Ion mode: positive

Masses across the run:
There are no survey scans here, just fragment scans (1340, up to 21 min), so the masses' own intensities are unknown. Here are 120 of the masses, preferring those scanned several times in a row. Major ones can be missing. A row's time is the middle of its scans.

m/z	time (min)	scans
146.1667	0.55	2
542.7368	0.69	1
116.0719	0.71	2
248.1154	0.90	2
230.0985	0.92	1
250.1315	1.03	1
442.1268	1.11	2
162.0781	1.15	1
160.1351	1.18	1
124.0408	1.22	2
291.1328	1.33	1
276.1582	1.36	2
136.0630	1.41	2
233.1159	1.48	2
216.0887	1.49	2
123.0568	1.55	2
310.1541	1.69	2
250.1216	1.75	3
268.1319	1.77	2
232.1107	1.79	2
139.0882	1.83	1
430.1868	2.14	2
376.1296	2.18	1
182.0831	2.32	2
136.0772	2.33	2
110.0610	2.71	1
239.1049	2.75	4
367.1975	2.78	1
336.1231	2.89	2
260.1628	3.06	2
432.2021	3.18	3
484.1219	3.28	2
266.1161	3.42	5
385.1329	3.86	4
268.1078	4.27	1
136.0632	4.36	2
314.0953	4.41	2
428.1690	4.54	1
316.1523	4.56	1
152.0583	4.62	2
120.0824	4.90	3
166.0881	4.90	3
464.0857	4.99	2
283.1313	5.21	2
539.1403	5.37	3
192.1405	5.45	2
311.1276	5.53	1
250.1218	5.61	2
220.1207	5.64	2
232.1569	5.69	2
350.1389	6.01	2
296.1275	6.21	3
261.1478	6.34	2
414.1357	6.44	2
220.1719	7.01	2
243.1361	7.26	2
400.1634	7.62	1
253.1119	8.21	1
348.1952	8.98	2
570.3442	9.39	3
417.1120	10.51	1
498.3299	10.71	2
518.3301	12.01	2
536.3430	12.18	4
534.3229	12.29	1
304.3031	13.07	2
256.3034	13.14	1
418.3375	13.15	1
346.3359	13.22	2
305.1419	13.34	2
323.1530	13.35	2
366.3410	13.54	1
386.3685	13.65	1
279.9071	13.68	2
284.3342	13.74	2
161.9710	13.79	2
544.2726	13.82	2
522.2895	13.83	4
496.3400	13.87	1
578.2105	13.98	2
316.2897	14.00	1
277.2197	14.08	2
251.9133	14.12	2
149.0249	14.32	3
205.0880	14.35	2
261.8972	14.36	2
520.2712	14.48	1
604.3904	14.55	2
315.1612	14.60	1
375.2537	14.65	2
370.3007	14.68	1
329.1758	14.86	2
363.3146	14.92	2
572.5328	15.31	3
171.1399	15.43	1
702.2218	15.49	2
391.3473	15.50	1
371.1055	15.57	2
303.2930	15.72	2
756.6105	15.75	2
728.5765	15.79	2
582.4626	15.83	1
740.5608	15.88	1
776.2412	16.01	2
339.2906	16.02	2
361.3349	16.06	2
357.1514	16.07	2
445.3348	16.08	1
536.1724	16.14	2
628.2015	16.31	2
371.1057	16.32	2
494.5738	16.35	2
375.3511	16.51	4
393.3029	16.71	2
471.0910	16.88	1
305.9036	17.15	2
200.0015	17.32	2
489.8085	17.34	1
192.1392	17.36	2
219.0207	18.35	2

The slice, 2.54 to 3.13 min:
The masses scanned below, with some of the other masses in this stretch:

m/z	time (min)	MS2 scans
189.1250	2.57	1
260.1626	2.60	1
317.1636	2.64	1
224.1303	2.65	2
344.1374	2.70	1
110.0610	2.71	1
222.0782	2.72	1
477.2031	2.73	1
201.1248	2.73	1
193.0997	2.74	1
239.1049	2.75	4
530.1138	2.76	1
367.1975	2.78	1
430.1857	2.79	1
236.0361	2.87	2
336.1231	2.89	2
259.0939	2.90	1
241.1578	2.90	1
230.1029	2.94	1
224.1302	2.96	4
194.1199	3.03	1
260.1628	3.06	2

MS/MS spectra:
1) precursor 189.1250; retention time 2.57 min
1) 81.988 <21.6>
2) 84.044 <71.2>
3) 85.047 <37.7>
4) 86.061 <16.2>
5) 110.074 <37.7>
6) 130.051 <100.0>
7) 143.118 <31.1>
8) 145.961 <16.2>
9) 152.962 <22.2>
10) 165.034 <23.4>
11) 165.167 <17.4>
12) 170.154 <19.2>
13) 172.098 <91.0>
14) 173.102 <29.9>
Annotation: Ion C8H17N2O3+, likely [M+H]+ of C8H16N2O3; structure open. Estimated probability 0.98. Likely class: Carboxylic acids and derivatives.
Possible structures for C8H16N2O3 [M+H]+ (probability): 2-amino-5-oxo-5-(propylamino)pentanoic acid, CCCNC(=O)CCC(N)C(=O)O (38%); CC(C)NC(=O)CCC(N)C(=O)O (7%); other (55%)
Assigned peaks: 84.044 C4H6NO+; 86.061 C4H8NO+; 130.051 C5H8NO3+ (loss of C3H9N); 143.118 C7H15N2O+ (loss of CH2O2); 172.098 C8H14NO3+ (loss of NH3)

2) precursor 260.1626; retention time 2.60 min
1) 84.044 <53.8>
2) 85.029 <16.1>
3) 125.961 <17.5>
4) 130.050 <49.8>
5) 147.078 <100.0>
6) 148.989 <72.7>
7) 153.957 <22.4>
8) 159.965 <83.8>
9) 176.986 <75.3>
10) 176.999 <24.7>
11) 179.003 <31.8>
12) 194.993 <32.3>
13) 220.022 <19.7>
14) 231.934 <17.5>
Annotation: Small ions: 85.029 C4H5O2+.

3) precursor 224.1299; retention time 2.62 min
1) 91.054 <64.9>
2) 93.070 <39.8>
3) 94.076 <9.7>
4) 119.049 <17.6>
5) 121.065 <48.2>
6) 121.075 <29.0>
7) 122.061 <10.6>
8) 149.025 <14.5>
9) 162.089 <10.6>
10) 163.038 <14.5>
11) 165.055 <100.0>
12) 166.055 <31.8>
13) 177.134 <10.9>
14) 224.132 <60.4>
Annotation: Ranked ion formulas (unconfirmed): C12H18NO3+ 0.90. The first would be C12H17NO3 as [M+H]+. Assuming C12H18NO3+: assigned ions: 165.055 C9H9O3+, 122.061 C7H8NO+, 121.065 C8H9O+, 119.049 C8H7O+, 93.070 C7H9+, 91.054 C7H7+. Precursor loses C3H9N to 165.055.

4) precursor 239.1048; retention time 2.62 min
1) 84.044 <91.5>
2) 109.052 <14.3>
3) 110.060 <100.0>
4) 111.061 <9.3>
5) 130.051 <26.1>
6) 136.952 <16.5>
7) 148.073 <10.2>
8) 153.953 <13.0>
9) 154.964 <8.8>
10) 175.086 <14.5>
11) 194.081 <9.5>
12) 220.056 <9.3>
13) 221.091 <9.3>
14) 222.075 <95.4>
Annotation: Ion C11H15N2O4+, likely [M+H]+ of C11H14N2O4; structure open. Estimated probability 0.93. Likely class: Carboxylic acids and derivatives.
Possible structures for C11H14N2O4 [M+H]+ (probability): gamma-Glutaminyl-4-hydroxybenzene, NC(CCC(=O)Nc1ccc(O)cc1)C(=O)O (42%); 2-amino-5-(2-hydroxyanilino)-5-oxopentanoic acid, NC(CCC(=O)Nc1ccccc1O)C(=O)O (7%); other (51%)
Assigned peaks: 84.044 C4H6NO+; 110.060 C6H8NO+; 130.051 C5H8NO3+; 175.086 C10H11N2O+ (loss of CH2O2 + H2O); 194.081 C10H12NO3+ (loss of CH3NO); 221.091 C11H13N2O3+ (loss of H2O); 222.075 C11H12NO4+ (loss of NH3)

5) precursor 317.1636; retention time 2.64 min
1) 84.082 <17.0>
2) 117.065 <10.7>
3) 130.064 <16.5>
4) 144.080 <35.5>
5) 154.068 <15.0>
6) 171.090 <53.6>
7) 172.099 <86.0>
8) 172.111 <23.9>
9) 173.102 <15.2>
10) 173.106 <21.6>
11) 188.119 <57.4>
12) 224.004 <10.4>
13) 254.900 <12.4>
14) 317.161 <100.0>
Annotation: Precursor loses C5H7NO3 to 188.119. Small ions: 84.082 C5H10N+. Often a marker: 84.082 (lysine or pipecolate immonium); isomers are possible.

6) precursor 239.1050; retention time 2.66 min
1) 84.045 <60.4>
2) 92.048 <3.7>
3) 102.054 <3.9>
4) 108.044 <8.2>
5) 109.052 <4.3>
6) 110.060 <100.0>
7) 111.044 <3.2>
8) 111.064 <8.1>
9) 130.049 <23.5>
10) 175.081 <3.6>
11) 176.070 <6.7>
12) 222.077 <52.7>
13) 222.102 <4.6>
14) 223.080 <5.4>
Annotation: Composition C11H15N2O4+; not identified further. This scan alone may not settle the call. Estimated probability 0.98.
Assigned peaks: 84.045 C4H6NO+; 108.044 C6H6NO+; 110.060 C6H8NO+; 130.049 C5H8NO3+; 176.070 C10H10NO2+ (loss of CH5NO2); 222.077 C11H12NO4+ (loss of NH3)

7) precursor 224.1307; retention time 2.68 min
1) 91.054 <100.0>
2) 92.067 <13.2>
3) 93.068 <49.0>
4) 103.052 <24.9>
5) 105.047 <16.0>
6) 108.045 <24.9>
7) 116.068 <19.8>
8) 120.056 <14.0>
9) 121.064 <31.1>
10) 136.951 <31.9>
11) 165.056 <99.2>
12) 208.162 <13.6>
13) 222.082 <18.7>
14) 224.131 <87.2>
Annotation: Composition C12H18NO3+; not identified further. Estimated probability 0.98.
Assigned peaks: 91.054 C7H7+; 93.068 C7H9+; 108.045 C6H6NO+; 121.064 C8H9O+; 165.056 C9H9O3+ (loss of C3H9N); 224.131 C12H18NO3+ (precursor)

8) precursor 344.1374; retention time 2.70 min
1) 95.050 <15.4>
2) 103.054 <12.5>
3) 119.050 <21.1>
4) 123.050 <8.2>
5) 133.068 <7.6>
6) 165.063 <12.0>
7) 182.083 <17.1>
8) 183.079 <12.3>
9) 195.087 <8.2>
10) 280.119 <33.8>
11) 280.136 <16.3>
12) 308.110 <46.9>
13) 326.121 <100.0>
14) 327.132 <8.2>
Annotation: Precursor loses CH2O2 + H2O to 280.119, C6H10O5 to 182.083.

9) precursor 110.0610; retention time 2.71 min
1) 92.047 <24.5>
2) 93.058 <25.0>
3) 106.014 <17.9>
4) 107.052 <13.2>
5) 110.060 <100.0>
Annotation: Ion C6H8NO+, likely [M+H]+ of C6H7NO; structure open.

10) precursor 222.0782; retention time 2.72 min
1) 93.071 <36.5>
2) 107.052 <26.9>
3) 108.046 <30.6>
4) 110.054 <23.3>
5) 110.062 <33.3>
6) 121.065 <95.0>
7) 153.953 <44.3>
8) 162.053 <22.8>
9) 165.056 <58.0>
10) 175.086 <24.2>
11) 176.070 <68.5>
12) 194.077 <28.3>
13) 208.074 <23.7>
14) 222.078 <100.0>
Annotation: Appears at about the same time as scan 4, and together they fit one molecule, C11H14N2O4, as [M+H]+ there and [M+H-NH3]+ here. So this ion is probably C11H12NO4+.

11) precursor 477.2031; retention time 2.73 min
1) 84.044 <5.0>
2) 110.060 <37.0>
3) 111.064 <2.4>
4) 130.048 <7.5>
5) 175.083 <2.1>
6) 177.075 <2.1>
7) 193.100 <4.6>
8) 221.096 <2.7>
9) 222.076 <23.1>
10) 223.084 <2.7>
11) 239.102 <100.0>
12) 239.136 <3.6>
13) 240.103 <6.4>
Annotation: Appears at about the same time as scan 4, and the two masses fit one molecule, C11H14N2O4, as [M+H]+ there and [2M+H]+ here. So this ion is probably C22H29N4O8+.
Assigned peaks: 84.044 C4H6NO+; 110.060 C6H8NO+; 222.076 C11H12NO4+; 239.102 C11H15N2O4+; 240.103 C15H14NO2+

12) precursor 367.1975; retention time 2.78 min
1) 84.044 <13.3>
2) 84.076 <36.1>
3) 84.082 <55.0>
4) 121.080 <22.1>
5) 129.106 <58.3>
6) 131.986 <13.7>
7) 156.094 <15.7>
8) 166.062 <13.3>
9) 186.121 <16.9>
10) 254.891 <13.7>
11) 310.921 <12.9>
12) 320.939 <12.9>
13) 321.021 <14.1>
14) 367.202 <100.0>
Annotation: Small ions: 84.082 C5H10N+. Often a marker: 84.082 (lysine or pipecolate immonium); isomers are possible.

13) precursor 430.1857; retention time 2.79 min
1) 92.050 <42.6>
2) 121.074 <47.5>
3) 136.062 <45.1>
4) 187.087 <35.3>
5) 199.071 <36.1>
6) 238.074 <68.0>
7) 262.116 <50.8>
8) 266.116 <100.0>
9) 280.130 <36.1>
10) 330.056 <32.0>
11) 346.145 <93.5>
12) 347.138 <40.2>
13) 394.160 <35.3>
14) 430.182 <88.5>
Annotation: Precursor loses 2 H2O to 394.160.

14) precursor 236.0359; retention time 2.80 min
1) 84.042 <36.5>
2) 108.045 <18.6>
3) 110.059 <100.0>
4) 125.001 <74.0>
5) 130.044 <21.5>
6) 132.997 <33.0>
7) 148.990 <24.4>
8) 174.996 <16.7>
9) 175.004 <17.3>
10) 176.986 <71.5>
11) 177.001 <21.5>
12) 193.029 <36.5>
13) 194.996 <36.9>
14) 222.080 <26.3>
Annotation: Ranked ion formulas (unconfirmed): C6H10N3O5S+ 0.23. Precursor loses HNCO to 193.029.

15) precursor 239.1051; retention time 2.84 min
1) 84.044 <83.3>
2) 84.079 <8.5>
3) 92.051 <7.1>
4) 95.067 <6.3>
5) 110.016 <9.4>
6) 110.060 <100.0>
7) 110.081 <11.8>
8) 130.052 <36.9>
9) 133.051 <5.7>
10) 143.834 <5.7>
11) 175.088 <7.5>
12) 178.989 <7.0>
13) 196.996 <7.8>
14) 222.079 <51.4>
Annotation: Ion C11H15N2O4+, likely [M+H]+ of C11H14N2O4; structure open. Estimated probability 0.95.
Possible structures for C11H14N2O4 [M+H]+ (probability): 2-amino-5-(2-hydroxyanilino)-5-oxopentanoic acid, NC(CCC(=O)Nc1ccccc1O)C(=O)O (14%); 2-amino-5-(3-hydroxyanilino)-5-oxopentanoic acid, NC(CCC(=O)Nc1cccc(O)c1)C(=O)O (13%); gamma-Glutaminyl-4-hydroxybenzene, NC(CCC(=O)Nc1ccc(O)cc1)C(=O)O (9%); other (64%)
Assigned peaks: 84.044 C4H6NO+; 92.051 C6H6N+; 110.060 C6H8NO+; 133.051 C5H9O4+; 175.088 C10H11N2O+ (loss of CH2O2 + H2O)

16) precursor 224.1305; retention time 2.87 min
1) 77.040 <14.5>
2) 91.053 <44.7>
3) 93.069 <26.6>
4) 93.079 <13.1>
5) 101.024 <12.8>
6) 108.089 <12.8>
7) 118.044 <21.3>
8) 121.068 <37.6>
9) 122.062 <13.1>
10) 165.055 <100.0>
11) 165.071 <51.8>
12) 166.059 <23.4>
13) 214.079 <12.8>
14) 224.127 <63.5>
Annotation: Ion formula probably C12H18NO3+.

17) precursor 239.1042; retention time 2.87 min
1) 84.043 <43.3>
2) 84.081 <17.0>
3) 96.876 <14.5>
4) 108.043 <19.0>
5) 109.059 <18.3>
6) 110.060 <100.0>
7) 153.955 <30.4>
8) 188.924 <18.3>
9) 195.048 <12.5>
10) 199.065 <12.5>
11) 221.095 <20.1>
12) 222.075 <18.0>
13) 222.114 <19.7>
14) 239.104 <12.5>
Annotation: Ion formula probably C11H15N2O4+. Estimated probability 0.82.
Possible structures for C11H14N2O4 [M+H]+ (probability): gamma-Glutaminyl-4-hydroxybenzene, NC(CCC(=O)Nc1ccc(O)cc1)C(=O)O (20%); N-(p-hydroxyphenyl)-glutamine, NC(=O)CCC(Nc1ccc(O)cc1)C(=O)O (9%); 2-amino-5-(3-hydroxyanilino)-5-oxopentanoic acid, NC(CCC(=O)Nc1cccc(O)c1)C(=O)O (4%); 2-amino-5-(2-hydroxyanilino)-5-oxopentanoic acid, NC(CCC(=O)Nc1ccccc1O)C(=O)O (3%); other (64%)
Assigned peaks: 84.043 C4H6NO+; 84.081 C5H10N+; 108.043 C6H6NO+; 109.059 C2H9N2O3+; 110.060 C6H8NO+; 221.095 C11H13N2O3+ (loss of H2O); 222.075 C11H12NO4+ (loss of NH3); 239.104 C11H15N2O4+ (precursor)

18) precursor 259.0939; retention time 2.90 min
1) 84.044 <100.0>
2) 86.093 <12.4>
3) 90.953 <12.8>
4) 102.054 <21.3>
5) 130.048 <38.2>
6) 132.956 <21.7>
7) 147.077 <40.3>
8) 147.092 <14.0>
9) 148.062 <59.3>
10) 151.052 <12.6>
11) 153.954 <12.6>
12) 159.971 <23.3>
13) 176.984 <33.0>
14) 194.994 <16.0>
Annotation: Ion formula probably C10H15N2O6+. Estimated probability 0.87.
Possible structures (probability): .gamma.-Glutamyl-L-glutamic Acid, NC(CCC(=O)NC(CCC(=O)O)C(=O)O)C(=O)O as [M+H-H2O]+ (7%); PyroGlu-Glu, O=C(O)CCC(NC(=O)C1CCC(=O)N1)C(=O)O as [M+H]+ (5%); other (88%)
Assigned peaks: 84.044 C4H6NO+; 102.054 C4H8NO2+; 130.048 C5H8NO3+; 147.077 C5H11N2O3+; 147.092 C9H11N2+; 148.062 C5H10NO4+; 151.052 C7H7N2O2+

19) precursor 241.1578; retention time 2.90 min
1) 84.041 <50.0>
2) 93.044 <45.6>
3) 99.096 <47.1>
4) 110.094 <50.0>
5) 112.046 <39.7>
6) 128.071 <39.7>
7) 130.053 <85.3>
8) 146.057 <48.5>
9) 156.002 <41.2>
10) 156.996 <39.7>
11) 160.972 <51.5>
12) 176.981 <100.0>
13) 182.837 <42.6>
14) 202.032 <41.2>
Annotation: Ion formula probably C12H21N2O3+. This ion alone may not settle the call.

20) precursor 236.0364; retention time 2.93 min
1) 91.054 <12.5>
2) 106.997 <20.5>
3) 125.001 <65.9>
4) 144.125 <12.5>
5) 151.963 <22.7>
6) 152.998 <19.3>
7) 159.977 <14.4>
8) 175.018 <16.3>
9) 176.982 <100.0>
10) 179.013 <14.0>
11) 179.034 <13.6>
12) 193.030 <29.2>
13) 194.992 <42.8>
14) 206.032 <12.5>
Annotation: Precursor loses HNCO to 193.030.

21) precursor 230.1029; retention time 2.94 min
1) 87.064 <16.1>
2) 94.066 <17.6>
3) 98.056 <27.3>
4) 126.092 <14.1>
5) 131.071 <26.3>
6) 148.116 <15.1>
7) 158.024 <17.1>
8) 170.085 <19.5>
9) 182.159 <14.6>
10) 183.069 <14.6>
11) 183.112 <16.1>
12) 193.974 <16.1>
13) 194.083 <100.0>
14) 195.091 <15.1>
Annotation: Ranked ion formulas (unconfirmed): C10H16NO5+ 0.50.

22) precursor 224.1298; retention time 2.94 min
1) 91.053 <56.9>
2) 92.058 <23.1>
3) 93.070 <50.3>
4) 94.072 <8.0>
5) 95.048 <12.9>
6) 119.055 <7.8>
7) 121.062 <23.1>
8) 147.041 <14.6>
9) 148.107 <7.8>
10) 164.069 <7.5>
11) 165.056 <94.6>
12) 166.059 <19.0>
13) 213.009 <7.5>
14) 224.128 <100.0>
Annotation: Composition C12H18NO3+; not identified further. Estimated probability 0.95.
Assigned peaks: 91.053 C7H7+; 93.070 C7H9+; 95.048 C6H7O+; 164.069 C9H10NO2+ (loss of C3H8O); 165.056 C9H9O3+ (loss of C3H9N); 224.128 C12H18NO3+ (precursor)

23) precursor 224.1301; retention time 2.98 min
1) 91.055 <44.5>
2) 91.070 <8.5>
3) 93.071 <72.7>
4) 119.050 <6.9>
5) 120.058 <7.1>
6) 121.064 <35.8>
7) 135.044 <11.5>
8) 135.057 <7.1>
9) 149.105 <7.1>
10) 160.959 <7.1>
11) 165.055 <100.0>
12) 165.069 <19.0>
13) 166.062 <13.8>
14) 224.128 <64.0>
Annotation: Composition C12H18NO3+; not identified further. Estimated probability 0.94.
Assigned peaks: 91.055 C7H7+; 93.071 C7H9+; 119.050 C8H7O+; 121.064 C8H9O+; 135.044 C8H7O2+ (loss of C4H11NO); 165.055 C9H9O3+ (loss of C3H9N); 224.128 C12H18NO3+ (precursor)

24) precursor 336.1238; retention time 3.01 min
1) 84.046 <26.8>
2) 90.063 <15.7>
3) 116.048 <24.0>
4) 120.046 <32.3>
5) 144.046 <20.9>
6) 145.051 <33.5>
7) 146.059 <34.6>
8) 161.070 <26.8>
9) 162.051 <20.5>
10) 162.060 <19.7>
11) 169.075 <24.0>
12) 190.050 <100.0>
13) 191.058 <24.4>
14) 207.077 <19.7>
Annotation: Precursor loses C5H7NO3 to 207.077. Small ions: 84.046 C4H6NO+. Often a marker: 84.046 (glutamate or glutamine fragment); isomers are possible.

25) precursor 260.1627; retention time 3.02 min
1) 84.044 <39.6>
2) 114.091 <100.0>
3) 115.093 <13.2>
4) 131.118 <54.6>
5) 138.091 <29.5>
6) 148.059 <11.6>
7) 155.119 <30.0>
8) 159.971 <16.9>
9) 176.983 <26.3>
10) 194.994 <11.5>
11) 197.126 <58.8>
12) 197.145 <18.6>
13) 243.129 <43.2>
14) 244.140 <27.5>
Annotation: Ion C11H22N3O4+, likely [M+H]+ of C11H21N3O4; structure open. Estimated probability 0.83.
Possible structures for C11H21N3O4 [M+H]+ (probability): CC(=O)NCCCCNC(=O)CCC(N)C(=O)O (in silico) (11%); NC(=O)CCCCCNC(=O)CCC(N)C(=O)O (in silico) (6%); other (83%)
Assigned peaks: 84.044 C4H6NO+; 114.091 C6H12NO+; 131.118 C6H15N2O+; 138.091 C8H12NO+; 148.059 C5H10NO4+; 155.119 C8H15N2O+; 197.126 C10H17N2O2+ (loss of CH5NO2)

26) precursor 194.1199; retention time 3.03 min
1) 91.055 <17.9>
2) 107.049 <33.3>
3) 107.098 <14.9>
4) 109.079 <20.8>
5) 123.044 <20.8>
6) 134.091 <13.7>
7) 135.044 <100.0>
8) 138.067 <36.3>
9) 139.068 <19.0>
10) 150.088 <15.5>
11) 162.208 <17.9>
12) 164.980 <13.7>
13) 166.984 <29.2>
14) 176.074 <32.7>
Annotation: Ion C11H16NO2+, likely [M+H]+ of C11H15NO2; structure open. Estimated probability 0.81.
Possible structures for C11H15NO2 [M+H]+ (probability): CNC(C)Cc1cccc(C(=O)O)c1 (in silico) (8%); 1,3-Benzodioxolylbutanamine, CCC(N)Cc1ccc2c(c1)OCO2 (7%); other (85%)
Assigned peaks: 91.055 C7H7+; 107.049 C7H7O+ (loss of C4H9NO); 123.044 C7H7O2+ (loss of C4H9N); 135.044 C8H7O2+ (loss of C3H9N)

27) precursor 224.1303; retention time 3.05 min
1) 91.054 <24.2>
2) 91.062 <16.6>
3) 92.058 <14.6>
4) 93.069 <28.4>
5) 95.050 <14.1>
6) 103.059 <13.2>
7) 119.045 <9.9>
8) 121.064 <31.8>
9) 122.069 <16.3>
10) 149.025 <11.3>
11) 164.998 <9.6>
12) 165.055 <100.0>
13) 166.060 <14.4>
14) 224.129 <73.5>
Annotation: Composition C12H18NO3+; not identified further. Estimated probability 0.98.
Assigned peaks: 91.054 C7H7+; 93.069 C7H9+; 95.050 C6H7O+; 121.064 C8H9O+; 165.055 C9H9O3+ (loss of C3H9N); 224.129 C12H18NO3+ (precursor)

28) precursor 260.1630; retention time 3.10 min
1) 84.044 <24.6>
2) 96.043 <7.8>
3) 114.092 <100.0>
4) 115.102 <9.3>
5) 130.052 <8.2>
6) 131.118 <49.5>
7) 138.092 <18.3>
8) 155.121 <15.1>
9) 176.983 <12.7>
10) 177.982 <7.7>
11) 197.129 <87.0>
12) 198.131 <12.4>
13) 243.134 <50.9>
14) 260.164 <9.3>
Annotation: Ion C11H22N3O4+, likely [M+H]+ of C11H21N3O4; structure open. Estimated probability 0.95. Likely class: Carboxylic acids and derivatives.
Possible structures for C11H21N3O4 [M+H]+ (probability): CC(=O)NCCCCNC(=O)CCC(N)C(=O)O (in silico) (18%); other (82%)
Assigned peaks: 84.044 C4H6NO+; 96.043 C5H6NO+; 114.092 C6H12NO+; 131.118 C6H15N2O+; 138.092 C8H12NO+; 197.129 C10H17N2O2+ (loss of CH5NO2); 243.134 C11H19N2O4+ (loss of NH3); 260.164 C11H22N3O4+ (precursor)

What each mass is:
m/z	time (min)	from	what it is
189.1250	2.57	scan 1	probably C8H16N2O3 [M+H]+
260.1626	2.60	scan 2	unknown
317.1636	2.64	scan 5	unknown
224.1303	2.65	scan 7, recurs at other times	C12H18NO3+ (perhaps background, or a peak's tail)
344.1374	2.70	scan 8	unknown
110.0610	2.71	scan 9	probably C6H7NO [M+H]+
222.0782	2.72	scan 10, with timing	probably [M+H-NH3]+ of the molecule that gives 239.1049 (C11H14N2O4)
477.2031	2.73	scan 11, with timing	probably [2M+H]+ of the molecule that gives 239.1049 (C11H14N2O4)
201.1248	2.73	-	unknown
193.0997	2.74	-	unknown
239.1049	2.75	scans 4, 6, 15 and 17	probably C11H14N2O4 [M+H]+
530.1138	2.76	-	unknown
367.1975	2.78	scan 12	unknown
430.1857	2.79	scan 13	unknown
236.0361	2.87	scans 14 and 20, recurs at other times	unknown (perhaps background, or a peak's tail)
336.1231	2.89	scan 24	unknown
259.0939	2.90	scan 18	tentatively C10H15N2O6+
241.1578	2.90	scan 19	tentatively C12H21N2O3+
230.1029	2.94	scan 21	unknown
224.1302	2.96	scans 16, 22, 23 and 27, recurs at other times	tentatively C12H18NO3+ (perhaps background, or a peak's tail)
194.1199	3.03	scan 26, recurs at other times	probably C11H15NO2 [M+H]+ (perhaps background, or a peak's tail)
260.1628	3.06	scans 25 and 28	probably C11H21N3O4 [M+H]+

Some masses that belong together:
- At 2.75 min, 3 masses probably come from one molecule, C11H14N2O4: 239.1049 [M+H]+, 477.2031 [2M+H]+ and 222.0782 [M+H-NH3]+.